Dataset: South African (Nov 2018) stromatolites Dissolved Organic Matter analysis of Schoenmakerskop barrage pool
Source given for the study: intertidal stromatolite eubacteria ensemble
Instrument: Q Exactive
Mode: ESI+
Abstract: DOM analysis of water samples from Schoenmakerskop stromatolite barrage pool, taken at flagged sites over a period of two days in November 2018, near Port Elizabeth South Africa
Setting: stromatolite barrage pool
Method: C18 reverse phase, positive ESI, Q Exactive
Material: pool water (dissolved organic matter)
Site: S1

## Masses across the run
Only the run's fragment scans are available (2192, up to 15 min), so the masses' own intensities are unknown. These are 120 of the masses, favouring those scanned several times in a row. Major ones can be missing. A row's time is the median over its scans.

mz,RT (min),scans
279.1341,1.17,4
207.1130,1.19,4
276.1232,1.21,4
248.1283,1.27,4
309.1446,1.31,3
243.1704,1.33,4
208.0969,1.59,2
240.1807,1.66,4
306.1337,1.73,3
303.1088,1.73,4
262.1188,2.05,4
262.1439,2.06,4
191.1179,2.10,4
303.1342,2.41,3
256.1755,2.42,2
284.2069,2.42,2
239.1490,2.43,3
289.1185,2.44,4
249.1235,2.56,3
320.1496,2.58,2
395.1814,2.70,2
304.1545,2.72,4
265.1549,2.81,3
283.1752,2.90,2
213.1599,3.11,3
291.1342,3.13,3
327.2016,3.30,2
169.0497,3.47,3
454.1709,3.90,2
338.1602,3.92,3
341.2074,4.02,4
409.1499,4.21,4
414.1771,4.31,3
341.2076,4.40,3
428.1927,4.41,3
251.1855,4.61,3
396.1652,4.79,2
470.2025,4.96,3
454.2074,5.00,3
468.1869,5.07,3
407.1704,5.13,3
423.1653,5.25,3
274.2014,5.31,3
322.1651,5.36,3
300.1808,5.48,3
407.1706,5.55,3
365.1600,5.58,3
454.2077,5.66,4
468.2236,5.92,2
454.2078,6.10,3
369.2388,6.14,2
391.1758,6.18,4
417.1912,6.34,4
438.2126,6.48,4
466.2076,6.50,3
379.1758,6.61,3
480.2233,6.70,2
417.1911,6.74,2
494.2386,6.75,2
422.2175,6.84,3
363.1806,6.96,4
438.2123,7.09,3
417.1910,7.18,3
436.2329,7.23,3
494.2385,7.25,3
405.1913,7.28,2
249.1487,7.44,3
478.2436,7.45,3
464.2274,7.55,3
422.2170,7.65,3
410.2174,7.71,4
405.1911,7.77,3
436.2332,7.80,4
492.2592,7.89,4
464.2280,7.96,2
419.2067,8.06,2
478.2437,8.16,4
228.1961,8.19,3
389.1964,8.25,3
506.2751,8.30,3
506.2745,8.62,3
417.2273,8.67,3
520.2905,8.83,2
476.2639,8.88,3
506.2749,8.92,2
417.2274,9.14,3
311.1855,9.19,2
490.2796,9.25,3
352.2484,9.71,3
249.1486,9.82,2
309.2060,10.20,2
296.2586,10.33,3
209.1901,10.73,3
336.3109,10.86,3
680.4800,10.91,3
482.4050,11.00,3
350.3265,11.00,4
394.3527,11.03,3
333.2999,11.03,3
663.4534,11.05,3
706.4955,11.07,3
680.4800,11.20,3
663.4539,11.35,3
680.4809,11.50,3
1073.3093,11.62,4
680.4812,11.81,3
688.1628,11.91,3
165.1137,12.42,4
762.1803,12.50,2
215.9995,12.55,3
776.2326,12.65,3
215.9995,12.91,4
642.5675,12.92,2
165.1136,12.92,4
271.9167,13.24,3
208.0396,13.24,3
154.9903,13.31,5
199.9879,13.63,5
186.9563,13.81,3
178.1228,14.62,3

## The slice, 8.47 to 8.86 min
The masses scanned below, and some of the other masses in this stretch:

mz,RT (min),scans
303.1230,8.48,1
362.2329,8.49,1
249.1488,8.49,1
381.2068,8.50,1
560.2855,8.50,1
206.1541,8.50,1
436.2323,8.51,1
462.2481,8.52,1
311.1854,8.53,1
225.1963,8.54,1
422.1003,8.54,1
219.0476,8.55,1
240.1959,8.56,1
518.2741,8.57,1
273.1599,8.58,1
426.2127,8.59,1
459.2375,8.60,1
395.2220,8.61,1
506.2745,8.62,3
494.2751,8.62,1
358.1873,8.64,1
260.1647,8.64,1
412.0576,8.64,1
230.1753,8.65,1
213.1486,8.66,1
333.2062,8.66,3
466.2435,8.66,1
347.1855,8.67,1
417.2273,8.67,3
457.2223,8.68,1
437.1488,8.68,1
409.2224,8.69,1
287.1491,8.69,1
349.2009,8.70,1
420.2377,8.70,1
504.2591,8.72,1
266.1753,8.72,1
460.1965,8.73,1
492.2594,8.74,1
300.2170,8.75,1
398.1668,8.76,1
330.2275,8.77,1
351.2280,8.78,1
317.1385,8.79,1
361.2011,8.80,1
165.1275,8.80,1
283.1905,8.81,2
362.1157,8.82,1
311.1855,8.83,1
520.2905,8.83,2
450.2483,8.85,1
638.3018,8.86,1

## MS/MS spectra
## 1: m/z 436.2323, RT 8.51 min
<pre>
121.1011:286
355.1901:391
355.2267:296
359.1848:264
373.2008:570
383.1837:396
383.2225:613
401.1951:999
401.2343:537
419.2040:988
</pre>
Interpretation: C23H34NO7+; most likely C23H30O7 as [M+NH4]+. No structure assigned. A better scan would help confirm this. (p = 0.87).
Assigned peaks:
401.1951 C23H29O6+ loss of H2O + NH3
373.2008 C22H29O5+ loss of CH5NO2
359.1848 C21H27O5+ loss of C2H7NO2
355.1901 C22H27O4+
121.1011 C9H13+

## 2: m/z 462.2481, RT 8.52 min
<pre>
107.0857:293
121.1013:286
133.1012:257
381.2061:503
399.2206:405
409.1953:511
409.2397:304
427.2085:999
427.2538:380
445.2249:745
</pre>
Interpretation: Ion formula probably C25H36NO7+. Another ion of the same compound would help confirm this. (p = 0.58).
Assigned peaks:
381.2061 C24H29O4+
133.1012 C10H13+
121.1013 C9H13+
107.0857 C8H11+

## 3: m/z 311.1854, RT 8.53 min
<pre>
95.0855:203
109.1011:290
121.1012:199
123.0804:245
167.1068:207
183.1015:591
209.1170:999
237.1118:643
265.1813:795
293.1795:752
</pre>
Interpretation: C17H27O5+; most likely C17H26O5 as [M+H]+. No structure assigned. (p = 0.85).
Assigned peaks:
237.1118 C13H17O4+ loss of C4H10O
209.1170 C12H17O3+
183.1015 C10H15O3+
167.1068 C10H15O2+
123.0804 C8H11O+
121.1012 C9H13+
109.1011 C8H13+
95.0855 C7H11+

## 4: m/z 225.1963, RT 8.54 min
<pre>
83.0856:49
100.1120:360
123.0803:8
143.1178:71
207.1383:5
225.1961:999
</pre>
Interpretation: Best structure, with high confidence: Dicyclohexylurea, O=C(NC1CCCCC1)NC1CCCCC1 (C13H24N2O, [M+H]+). (p = 0.98).
Possible structures for C13H24N2O [M+H]+ (probability):
Dicyclohexylurea, O=C(NC1CCCCC1)NC1CCCCC1, p=0.98
not listed, p=0.02
Assigned peaks:
225.1961 C13H25N2O+ (precursor)
143.1178 C7H15N2O+ from *NC(=O)NC1CCCCC1
100.1120 C6H14N+ from *NC1CCCCC1
83.0856 C6H11+ from *C1CCCCC1

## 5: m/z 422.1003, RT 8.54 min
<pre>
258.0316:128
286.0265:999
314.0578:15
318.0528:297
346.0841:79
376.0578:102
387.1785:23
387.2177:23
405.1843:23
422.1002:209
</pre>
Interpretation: C20H20ClNO7, seen as [M+H]+. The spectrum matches O-Des[2-aminoethyl]-O-carboxymethyl dehydroamlodipine, CCOC(=O)c1c(COCC(=O)O)nc(C)c(C(=O)OC)c1-c1ccccc1Cl (MSI level 2).
Assigned peaks:
422.1002 C20H21ClNO7+ (precursor)
376.0578 C18H15ClNO6+ loss of C2H6O
346.0841 C18H17ClNO4+ from *Cc1nc(C)c(C(=O)OC)c(-c2ccccc2Cl)c1C(=O)OCC
318.0528 C16H13ClNO4+
314.0578 C17H13ClNO3+
286.0265 C15H9ClNO3+

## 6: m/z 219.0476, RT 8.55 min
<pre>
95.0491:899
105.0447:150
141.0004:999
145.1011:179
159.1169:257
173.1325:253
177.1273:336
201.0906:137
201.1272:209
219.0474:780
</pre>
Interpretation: Best structure, with high confidence: Diphenylsulfone, O=S(=O)(c1ccccc1)c1ccccc1 (C12H10O2S, [M+H]+). (p = 0.92).
Possible structures for C12H10O2S [M+H]+ (probability):
Diphenylsulfone, O=S(=O)(c1ccccc1)c1ccccc1, p=0.92
not listed, p=0.08
Assigned peaks:
219.0474 C12H11O2S+ (precursor)
141.0004 C6H5O2S+ from *S(=O)(=O)c1ccccc1
95.0491 C6H7O+

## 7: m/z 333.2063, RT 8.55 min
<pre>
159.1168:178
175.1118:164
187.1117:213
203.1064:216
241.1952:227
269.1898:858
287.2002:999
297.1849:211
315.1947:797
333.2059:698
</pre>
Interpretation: C20H29O4+; most likely C20H28O4 as [M+H]+. No structure assigned. (p = 0.90).
Assigned peaks:
333.2059 C20H29O4+ (precursor)
315.1947 C20H27O3+ loss of H2O
297.1849 C20H25O2+ loss of 2 H2O
287.2002 C19H27O2+ loss of CH2O2
269.1898 C19H25O+ loss of CH2O2 + H2O
241.1952 C18H25+ loss of C2H4O4
203.1064 C13H15O2+
187.1117 C13H15O+
175.1118 C12H15O+
159.1168 C12H15+

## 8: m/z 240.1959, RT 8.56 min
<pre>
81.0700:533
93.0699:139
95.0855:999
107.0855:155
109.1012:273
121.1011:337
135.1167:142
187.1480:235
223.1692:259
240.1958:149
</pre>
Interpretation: Ion formula C14H26NO2+; adduct and structure open. (p = 0.99).
Assigned peaks:
240.1958 C14H26NO2+ (precursor)
223.1692 C14H23O2+ loss of NH3
187.1480 C14H19+ loss of 2 H2O + NH3
135.1167 C10H15+
121.1011 C9H13+
109.1012 C8H13+
107.0855 C8H11+
95.0855 C7H11+
93.0699 C7H9+
81.0700 C6H9+

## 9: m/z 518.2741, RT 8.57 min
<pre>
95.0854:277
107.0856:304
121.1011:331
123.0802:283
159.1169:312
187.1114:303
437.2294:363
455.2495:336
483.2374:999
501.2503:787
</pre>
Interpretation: C28H40NO8+; most likely C28H36O8 as [M+NH4]+. No structure assigned. (p = 0.77).
Assigned peaks:
483.2374 C28H35O7+ loss of H2O + NH3
187.1114 C13H15O+
159.1169 C12H15+
123.0802 C8H11O+
121.1011 C9H13+
107.0856 C8H11+
95.0854 C7H11+

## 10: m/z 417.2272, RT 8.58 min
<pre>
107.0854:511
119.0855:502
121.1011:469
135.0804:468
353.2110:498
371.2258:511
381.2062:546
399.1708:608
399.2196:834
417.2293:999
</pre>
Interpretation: C24H33O6+; most likely C24H32O6 as [M+H]+. No structure assigned. (p = 0.75).
Assigned peaks:
417.2293 C24H33O6+ (precursor)
381.2062 C24H29O4+ loss of 2 H2O
353.2110 C23H29O3+ loss of CH2O2 + H2O
135.0804 C9H11O+
121.1011 C9H13+
119.0855 C9H11+
107.0854 C8H11+

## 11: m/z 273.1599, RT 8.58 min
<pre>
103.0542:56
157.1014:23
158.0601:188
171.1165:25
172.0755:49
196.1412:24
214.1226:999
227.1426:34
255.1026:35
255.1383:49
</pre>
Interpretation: C16H21N2O2+; most likely C16H20N2O2 as [M+H]+. No structure assigned. (p = 0.82).
Assigned peaks:
214.1226 C14H16NO+ loss of C2H5NO
172.0755 C11H10NO+
158.0601 C10H8NO+
103.0542 C8H7+

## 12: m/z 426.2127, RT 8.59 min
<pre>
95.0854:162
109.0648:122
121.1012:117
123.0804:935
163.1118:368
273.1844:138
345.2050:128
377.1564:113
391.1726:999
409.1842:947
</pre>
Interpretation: Ion formula probably C21H32NO8+. (p = 0.65).
Assigned peaks:
409.1842 C21H29O8+ loss of NH3
273.1844 C18H25O2+
163.1118 C11H15O+
123.0804 C8H11O+
121.1012 C9H13+
109.0648 C7H9O+
95.0854 C7H11+

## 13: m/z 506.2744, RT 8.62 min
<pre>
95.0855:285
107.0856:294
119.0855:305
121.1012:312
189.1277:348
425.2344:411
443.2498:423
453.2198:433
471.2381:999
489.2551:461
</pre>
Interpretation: Ion formula probably C27H40NO8+. (p = 0.59).
Assigned peaks:
471.2381 C27H35O7+ loss of H2O + NH3
443.2498 C22H37NO8+•
189.1277 C13H17O+
121.1012 C9H13+
119.0855 C9H11+
107.0856 C8H11+
95.0855 C7H11+

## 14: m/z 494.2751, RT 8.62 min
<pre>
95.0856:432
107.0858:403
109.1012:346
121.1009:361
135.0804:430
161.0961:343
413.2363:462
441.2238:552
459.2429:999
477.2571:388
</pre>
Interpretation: Ion formula C26H40NO8+; adduct and structure open. (p = 1.00).
Assigned peaks:
161.0961 C11H13O+
135.0804 C9H11O+
121.1009 C9H13+
109.1012 C8H13+
107.0858 C8H11+
95.0856 C7H11+

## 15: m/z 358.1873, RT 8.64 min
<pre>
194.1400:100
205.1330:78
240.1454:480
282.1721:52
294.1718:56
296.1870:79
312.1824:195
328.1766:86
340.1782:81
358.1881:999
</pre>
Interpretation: C18H24N5O3+; most likely C18H23N5O3 as [M+H]+. No structure assigned. (p = 0.77).
Assigned peaks:
358.1881 C18H24N5O3+ (precursor)
328.1766 C17H22N5O2+ loss of CH2O
312.1824 C17H22N5O+ loss of CH2O2
296.1870 C17H22N5+ loss of CH2O3
294.1718 C17H20N5+ loss of CH2O2 + H2O
282.1721 C16H20N5+ loss of C2H4O3
240.1454 C10H18N5O2+
205.1330 C12H17N2O+
194.1400 C9H16N5+

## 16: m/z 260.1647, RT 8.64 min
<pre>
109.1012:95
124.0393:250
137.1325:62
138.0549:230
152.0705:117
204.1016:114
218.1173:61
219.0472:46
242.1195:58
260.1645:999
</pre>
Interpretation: Ion formula C16H22NO2+; adduct and structure open. (p = 1.00).
Assigned peaks:
260.1645 C16H22NO2+ (precursor)
218.1173 C13H16NO2+ loss of C3H6
204.1016 C12H14NO2+ loss of C4H8
152.0705 C8H10NO2+
138.0549 C7H8NO2+
137.1325 C10H17+
124.0393 C6H6NO2+
109.1012 C8H13+

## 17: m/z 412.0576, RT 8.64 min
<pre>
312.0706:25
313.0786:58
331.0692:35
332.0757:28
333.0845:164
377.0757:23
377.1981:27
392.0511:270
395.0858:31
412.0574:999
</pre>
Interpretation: Tentatively Carboxylic acid celecoxib, NS(=O)(=O)c1ccc(-n2nc(C(F)(F)F)cc2-c2ccc(C(=O)O)cc2)cc1 or a related isomer (C17H12F3N3O4S, [M+H]+). (p = 0.52).
Possible structures for C17H12F3N3O4S [M+H]+ (probability):
Carboxylic acid celecoxib, NS(=O)(=O)c1ccc(-n2nc(C(F)(F)F)cc2-c2ccc(C(=O)O)cc2)cc1, p=0.42
not listed, p=0.58
Assigned peaks:
412.0574 C17H13F3N3O4S+ (precursor)
392.0511 C17H12F2N3O4S+ loss of HF
333.0845 C17H12F3N2O2+ loss of HNO2S
332.0757 C17H11F3N2O2+•
331.0692 C17H10F3N2O2+ loss of H3NO2S

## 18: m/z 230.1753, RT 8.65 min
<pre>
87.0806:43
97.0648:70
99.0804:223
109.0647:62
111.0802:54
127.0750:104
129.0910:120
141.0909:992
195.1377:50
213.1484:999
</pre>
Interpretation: C12H24NO3+; most likely C12H20O3 as [M+NH4]+. No structure assigned. (p = 0.94).
Assigned peaks:
213.1484 C12H21O3+ loss of NH3
195.1377 C12H19O2+ loss of H2O + NH3
141.0909 C8H13O2+ loss of C4H11NO
129.0910 C7H13O2+
127.0750 C7H11O2+
111.0802 C7H11O+
109.0647 C7H9O+
99.0804 C6H11O+
97.0648 C6H9O+
87.0806 C5H11O+

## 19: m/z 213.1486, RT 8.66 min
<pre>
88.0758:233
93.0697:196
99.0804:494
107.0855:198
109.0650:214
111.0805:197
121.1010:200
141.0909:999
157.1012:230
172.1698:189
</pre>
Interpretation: Comes out with scan 18, and the two masses fit one molecule, C12H20O3, as [M+NH4]+ there and [M+H]+ here. Without that clue: By mass alone: 141.0909 C8H13O2+, 121.1010 C9H13+, 111.0805 C7H11O+, 109.0650 C7H9O+, 107.0855 C8H11+, 99.0804 C6H11O+, 93.0697 C7H9+. No formula scored well. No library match.

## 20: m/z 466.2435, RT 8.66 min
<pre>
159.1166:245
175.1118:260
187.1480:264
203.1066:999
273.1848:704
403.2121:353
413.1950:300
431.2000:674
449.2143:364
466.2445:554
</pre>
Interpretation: Ion formula probably C24H36NO8+. (p = 0.77).
Assigned peaks:
466.2445 C24H36NO8+ (precursor)
413.1950 C24H29O6+ loss of 2 H2O + NH3
403.2121 C23H31O6+ loss of CH5NO2
273.1848 C18H25O2+
203.1066 C13H15O2+
187.1480 C14H19+
175.1118 C12H15O+
159.1166 C12H15+

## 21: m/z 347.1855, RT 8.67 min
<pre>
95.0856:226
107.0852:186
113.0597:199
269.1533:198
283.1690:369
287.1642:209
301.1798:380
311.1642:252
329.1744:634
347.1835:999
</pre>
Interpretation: Ion formula C20H27O5+; adduct and structure open. (p = 1.00).
Assigned peaks:
347.1835 C20H27O5+ (precursor)
329.1744 C20H25O4+ loss of H2O
311.1642 C20H23O3+ loss of 2 H2O
301.1798 C19H25O3+ loss of CH2O2
287.1642 C18H23O3+ loss of C2H4O2
283.1690 C19H23O2+ loss of CH2O2 + H2O
269.1533 C18H21O2+ loss of C2H6O3
113.0597 C6H9O2+
107.0852 C8H11+
95.0856 C7H11+

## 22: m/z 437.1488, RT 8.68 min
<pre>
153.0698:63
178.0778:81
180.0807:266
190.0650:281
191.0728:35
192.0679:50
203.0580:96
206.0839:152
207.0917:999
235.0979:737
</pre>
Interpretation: Neutral formula C22H21ClN6O2 ([M+H]+); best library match Losartan carboxylic acid, SMILES CCCCc1nc(Cl)c(C(=O)O)n1Cc1ccc(-c2ccccc2-c2nn[nH]n2)cc1.
Assigned peaks:
235.0979 C14H11N4+ from *Cc1ccc(-c2ccccc2-c2nn[nH]n2)cc1
207.0917 C14H11N2+
206.0839 C14H10N2+•
203.0580 C8H12ClN2O2+ from *n1c(CCCC)nc(Cl)c1C(=O)O
190.0650 C14H8N+
180.0807 C13H10N+
153.0698 C12H9+

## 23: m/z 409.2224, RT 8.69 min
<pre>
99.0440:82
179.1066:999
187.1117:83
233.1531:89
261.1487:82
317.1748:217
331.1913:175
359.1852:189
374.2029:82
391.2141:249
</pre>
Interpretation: C22H33O7+; most likely C22H32O7 as [M+H]+. No structure assigned. (p = 0.80).
Assigned peaks:
359.1852 C21H27O5+
331.1913 C20H27O4+ loss of C2H6O3
317.1748 C19H25O4+ loss of C3H8O3
261.1487 C16H21O3+
233.1531 C15H21O2+
187.1117 C13H15O+
179.1066 C11H15O2+
99.0440 C5H7O2+

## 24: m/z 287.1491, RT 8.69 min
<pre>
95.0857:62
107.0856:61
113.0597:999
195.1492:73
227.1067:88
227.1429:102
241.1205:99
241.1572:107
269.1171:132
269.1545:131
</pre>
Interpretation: C14H23O6+; most likely C14H22O6 as [M+H]+. No structure assigned. (p = 0.83).
Possible structures for C14H22O6 [M+H]+ (probability):
C=C(C)C(=O)OCCOCCOCCOC(=O)C(=C)C, p=0.48
not listed, p=0.52
Assigned peaks:
113.0597 C6H9O2+
107.0856 C8H11+
95.0857 C7H11+

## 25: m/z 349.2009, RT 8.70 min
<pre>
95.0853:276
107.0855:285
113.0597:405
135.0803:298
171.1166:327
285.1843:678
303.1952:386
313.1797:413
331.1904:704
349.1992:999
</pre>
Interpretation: Ion formula C20H29O5+; adduct and structure open. (p = 1.00).
Assigned peaks:
349.1992 C20H29O5+ (precursor)
331.1904 C20H27O4+ loss of H2O
313.1797 C20H25O3+ loss of 2 H2O
303.1952 C19H27O3+ loss of CH2O2
285.1843 C19H25O2+ loss of CH2O2 + H2O
171.1166 C13H15+
135.0803 C9H11O+
113.0597 C6H9O2+
107.0855 C8H11+
95.0853 C7H11+

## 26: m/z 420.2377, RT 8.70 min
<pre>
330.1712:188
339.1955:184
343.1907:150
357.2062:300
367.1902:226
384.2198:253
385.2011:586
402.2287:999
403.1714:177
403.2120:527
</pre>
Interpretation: Ion formula C23H34NO6+; adduct and structure open. (p = 0.99).
Assigned peaks:
403.2120 C23H31O6+ loss of NH3
402.2287 C23H32NO5+ loss of H2O
385.2011 C23H29O5+ loss of H2O + NH3
367.1902 C23H27O4+ loss of 2 H2O + NH3
357.2062 C22H29O4+ loss of CH5NO2
343.1907 C21H27O4+ loss of C2H7NO2
339.1955 C22H27O3+

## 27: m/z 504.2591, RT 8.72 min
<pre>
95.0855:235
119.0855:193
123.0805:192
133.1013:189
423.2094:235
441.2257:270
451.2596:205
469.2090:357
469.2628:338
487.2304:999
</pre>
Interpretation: Ion formula probably C27H38NO8+. (p = 0.72).
Assigned peaks:
441.2257 C26H33O6+ loss of CH5NO2
133.1013 C10H13+
123.0805 C8H11O+
119.0855 C9H11+
95.0855 C7H11+

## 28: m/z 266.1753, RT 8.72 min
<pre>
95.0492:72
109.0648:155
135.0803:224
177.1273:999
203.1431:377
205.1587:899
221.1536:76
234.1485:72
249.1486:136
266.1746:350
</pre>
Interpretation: Ion formula C15H24NO3+; adduct and structure open. (p = 1.00).
Assigned peaks:
266.1746 C15H24NO3+ (precursor)
249.1486 C15H21O3+ loss of NH3
234.1485 C14H20NO2+ loss of CH4O
221.1536 C14H21O2+ loss of CH3NO
205.1587 C14H21O+ loss of CH3NO2
203.1431 C14H19O+ loss of CH5NO2
177.1273 C12H17O+ loss of C3H7NO2
135.0803 C9H11O+
109.0648 C7H9O+
95.0492 C6H7O+

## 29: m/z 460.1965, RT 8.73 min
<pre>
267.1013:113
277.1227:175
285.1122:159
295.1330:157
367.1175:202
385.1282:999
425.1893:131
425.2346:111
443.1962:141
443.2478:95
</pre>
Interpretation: C24H30NO8+; most likely C24H26O8 as [M+NH4]+. No structure assigned. (p = 0.98).
Possible structures for C24H26O8 [M+NH4]+ (probability):
berkeleyacetal C, CC1OC2OC(=O)C3(C)CC4C5(CO5)C5=CC(=O)OC(C)(C)C5=CC(=O)C4(C)C(C1=O)C23, p=0.10
not listed, p=0.90
Assigned peaks:
385.1282 C21H21O7+ loss of C3H9NO
367.1175 C21H19O6+
295.1330 C19H19O3+
285.1122 C17H17O4+
277.1227 C19H17O2+
267.1013 C17H15O3+

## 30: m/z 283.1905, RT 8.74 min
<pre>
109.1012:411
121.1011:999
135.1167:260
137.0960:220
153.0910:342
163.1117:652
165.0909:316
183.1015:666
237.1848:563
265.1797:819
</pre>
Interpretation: Ion formula C16H27O4+; adduct and structure open. (p = 1.00).
Assigned peaks:
265.1797 C16H25O3+ loss of H2O
237.1848 C15H25O2+ loss of CH2O2
183.1015 C10H15O3+
165.0909 C10H13O2+
163.1117 C11H15O+
153.0910 C9H13O2+
137.0960 C9H13O+
135.1167 C10H15+
121.1011 C9H13+
109.1012 C8H13+

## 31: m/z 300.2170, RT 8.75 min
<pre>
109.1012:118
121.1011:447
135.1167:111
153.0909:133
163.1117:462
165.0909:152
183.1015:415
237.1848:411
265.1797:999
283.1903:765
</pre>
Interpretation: C16H30NO4+; most likely C16H26O4 as [M+NH4]+. No structure assigned. (p = 0.98).
Assigned peaks:
283.1903 C16H27O4+ loss of NH3
265.1797 C16H25O3+ loss of H2O + NH3
237.1848 C15H25O2+ loss of CH5NO2
183.1015 C10H15O3+
165.0909 C10H13O2+
163.1117 C11H15O+
153.0909 C9H13O2+
135.1167 C10H15+
121.1011 C9H13+
109.1012 C8H13+

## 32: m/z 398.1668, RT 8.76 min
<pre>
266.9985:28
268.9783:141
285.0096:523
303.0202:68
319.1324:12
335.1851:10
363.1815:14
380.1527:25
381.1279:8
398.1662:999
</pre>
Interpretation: Likely siloxane background ion. (p = 0.95)

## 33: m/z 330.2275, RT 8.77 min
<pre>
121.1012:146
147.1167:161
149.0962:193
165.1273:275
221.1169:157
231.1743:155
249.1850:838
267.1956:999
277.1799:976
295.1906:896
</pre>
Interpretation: Ion formula C17H32NO5+; adduct and structure open. (p = 1.00).
Assigned peaks:
295.1906 C17H27O4+ loss of H2O + NH3
277.1799 C17H25O3+ loss of 2 H2O + NH3
267.1956 C16H27O3+ loss of CH5NO2
249.1850 C16H25O2+
231.1743 C16H23O+
165.1273 C11H17O+
149.0962 C10H13O+
147.1167 C11H15+
121.1012 C9H13+

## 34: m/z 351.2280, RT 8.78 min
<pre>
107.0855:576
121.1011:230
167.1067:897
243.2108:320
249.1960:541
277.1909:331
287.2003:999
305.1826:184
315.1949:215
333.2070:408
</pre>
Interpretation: C19H31N2O4+; most likely C19H30N2O4 as [M+H]+. No structure assigned. A better scan would help confirm this. (p = 0.84).
Possible structures (probability):
CCCC(C(=O)OCC)N1C(=O)C2CC3CCCCC3N2C(=O)C1C as [M+H]+, p=0.16
Perindopril, CCCC(NC(C)C(=O)N1C(C(=O)O)CC2CCCCC21)C(=O)OCC as [M+H-H2O]+, p=0.08
not listed, p=0.76
Assigned peaks:
277.1909 C16H25N2O2+ loss of C3H6O2
249.1960 C15H25N2O+
243.2108 C18H27+
167.1067 C10H15O2+
121.1011 C9H13+
107.0855 C8H11+

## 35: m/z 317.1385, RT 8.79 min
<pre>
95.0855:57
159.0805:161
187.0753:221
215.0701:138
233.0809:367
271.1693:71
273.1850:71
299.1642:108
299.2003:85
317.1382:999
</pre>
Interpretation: Ion formula C18H21O5+; adduct and structure open. (p = 1.00).
Assigned peaks:
317.1382 C18H21O5+ (precursor)
233.0809 C13H13O4+ loss of C5H8O
215.0701 C13H11O3+
187.0753 C12H11O2+
159.0805 C11H11O+
95.0855 C7H11+

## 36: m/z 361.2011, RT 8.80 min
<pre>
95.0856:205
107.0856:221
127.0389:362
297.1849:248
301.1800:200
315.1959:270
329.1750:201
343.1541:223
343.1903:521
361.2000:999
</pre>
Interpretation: Ion formula C21H29O5+; adduct and structure open. (p = 1.00).
Assigned peaks:
361.2000 C21H29O5+ (precursor)
343.1903 C21H27O4+ loss of H2O
329.1750 C20H25O4+ loss of CH4O
315.1959 C20H27O3+ loss of CH2O2
301.1800 C19H25O3+ loss of C2H4O2
297.1849 C20H25O2+ loss of CH2O2 + H2O
127.0389 C6H7O3+
107.0856 C8H11+
95.0856 C7H11+

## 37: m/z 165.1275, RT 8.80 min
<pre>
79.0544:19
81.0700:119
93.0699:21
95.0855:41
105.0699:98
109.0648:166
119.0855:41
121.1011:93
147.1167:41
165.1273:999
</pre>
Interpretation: Ion formula C11H17O+; adduct and structure open. (p = 1.00).
Assigned peaks:
165.1273 C11H17O+ (precursor)
147.1167 C11H15+ loss of H2O
121.1011 C9H13+ loss of C2H4O
119.0855 C9H11+ loss of C2H6O
109.0648 C7H9O+ loss of C4H8
105.0699 C8H9+ loss of C3H8O
95.0855 C7H11+ loss of C4H6O
93.0699 C7H9+ loss of C4H8O
81.0700 C6H9+ loss of C5H8O
79.0544 C6H7+ loss of C5H10O

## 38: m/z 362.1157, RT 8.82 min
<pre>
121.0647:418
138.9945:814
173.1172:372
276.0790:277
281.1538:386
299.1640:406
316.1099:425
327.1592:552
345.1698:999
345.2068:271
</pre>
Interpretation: Ion formula C19H21ClNO4+; adduct and structure open. (p = 1.00).
Assigned peaks:
316.1099 C18H19ClNO2+ loss of CH2O2
281.1538 C19H21O2+ loss of ClNO2
276.0790 C15H15ClNO2+ loss of C4H6O2
173.1172 C9H17O3+
138.9945 C7H4ClO+
121.0647 C8H9O+

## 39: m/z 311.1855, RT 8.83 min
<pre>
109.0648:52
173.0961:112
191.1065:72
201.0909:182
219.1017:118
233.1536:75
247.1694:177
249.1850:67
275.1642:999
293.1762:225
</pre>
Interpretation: C17H27O5+; most likely C17H26O5 as [M+H]+. No structure assigned. (p = 0.86).
Assigned peaks:
275.1642 C17H23O3+ loss of 2 H2O
249.1850 C16H25O2+ loss of CH2O3
247.1694 C16H23O2+ loss of CH2O2 + H2O
233.1536 C15H21O2+ loss of C2H6O3
191.1065 C12H15O2+
109.0648 C7H9O+

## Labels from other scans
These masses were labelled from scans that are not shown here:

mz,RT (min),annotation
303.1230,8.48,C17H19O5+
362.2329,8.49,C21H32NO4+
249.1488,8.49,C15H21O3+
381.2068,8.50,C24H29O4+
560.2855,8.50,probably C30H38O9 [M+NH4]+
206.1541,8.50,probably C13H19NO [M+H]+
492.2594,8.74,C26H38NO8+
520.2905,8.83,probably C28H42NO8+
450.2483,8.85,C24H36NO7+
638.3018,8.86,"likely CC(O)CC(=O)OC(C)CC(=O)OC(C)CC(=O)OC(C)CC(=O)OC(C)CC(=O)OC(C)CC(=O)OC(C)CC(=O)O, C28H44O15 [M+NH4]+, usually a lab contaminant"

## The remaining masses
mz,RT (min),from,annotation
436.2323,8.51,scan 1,probably C23H30O7 [M+NH4]+
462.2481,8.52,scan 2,tentatively C25H36NO7+
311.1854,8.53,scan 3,probably C17H26O5 [M+H]+
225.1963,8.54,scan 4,"Dicyclohexylurea, C13H24N2O [M+H]+, usually a lab contaminant"
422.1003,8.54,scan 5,"putatively O-Des[2-aminoethyl]-O-carboxymethyl dehydroamlodipine, C20H20ClNO7 [M+H]+"
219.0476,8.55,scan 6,"Diphenylsulfone, C12H10O2S [M+H]+, usually a lab contaminant"
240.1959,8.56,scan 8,C14H26NO2+
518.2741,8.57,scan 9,probably C28H36O8 [M+NH4]+
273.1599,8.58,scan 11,probably C16H20N2O2 [M+H]+
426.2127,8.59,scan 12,tentatively C21H32NO8+
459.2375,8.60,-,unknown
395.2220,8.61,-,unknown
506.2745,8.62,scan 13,tentatively C27H40NO8+
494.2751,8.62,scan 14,C26H40NO8+
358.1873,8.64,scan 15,probably C18H23N5O3 [M+H]+
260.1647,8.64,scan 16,C16H22NO2+
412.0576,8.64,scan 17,"tentatively Carboxylic acid celecoxib or an isomer, C17H12F3N3O4S [M+H]+"
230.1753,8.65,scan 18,probably C12H20O3 [M+NH4]+
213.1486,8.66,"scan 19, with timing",probably [M+H]+ of the molecule that gives 230.1753 (C12H20O3)
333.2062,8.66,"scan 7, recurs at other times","probably C20H28O4 [M+H]+ (perhaps background, or a peak's tail)"
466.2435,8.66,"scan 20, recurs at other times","tentatively C24H36NO8+ (perhaps background, or a peak's tail)"
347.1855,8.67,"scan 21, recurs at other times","C20H27O5+ (perhaps background, or a peak's tail)"
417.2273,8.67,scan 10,probably C24H32O6 [M+H]+
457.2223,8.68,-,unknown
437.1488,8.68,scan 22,"putatively Losartan carboxylic acid, C22H21ClN6O2 [M+H]+"
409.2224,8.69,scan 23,probably C22H32O7 [M+H]+
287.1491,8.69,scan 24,probably C14H22O6 [M+H]+
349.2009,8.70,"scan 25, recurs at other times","C20H29O5+ (perhaps background, or a peak's tail)"
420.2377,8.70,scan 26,C23H34NO6+
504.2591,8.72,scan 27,tentatively C27H38NO8+
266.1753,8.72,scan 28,C15H24NO3+
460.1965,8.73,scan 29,probably C24H26O8 [M+NH4]+
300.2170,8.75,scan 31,probably C16H26O4 [M+NH4]+
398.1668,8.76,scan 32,probably a siloxane background ion
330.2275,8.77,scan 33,C17H32NO5+
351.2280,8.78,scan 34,probably C19H30N2O4 [M+H]+
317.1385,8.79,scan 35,C18H21O5+
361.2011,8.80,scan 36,C21H29O5+
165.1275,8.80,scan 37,C11H17O+
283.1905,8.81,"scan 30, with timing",probably [M+H]+ of the molecule that gives 300.2170 (C16H26O4)
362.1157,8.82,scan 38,C19H21ClNO4+
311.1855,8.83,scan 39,probably C17H26O5 [M+H]+

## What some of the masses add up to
- At 8.65 min, 2 masses probably come from one molecule, C12H20O3: 230.1753 [M+NH4]+ and 213.1486 [M+H]+.
- At 8.75 min, 2 masses probably come from one molecule, C16H26O4: 300.2170 [M+NH4]+ and 283.1905 [M+H]+.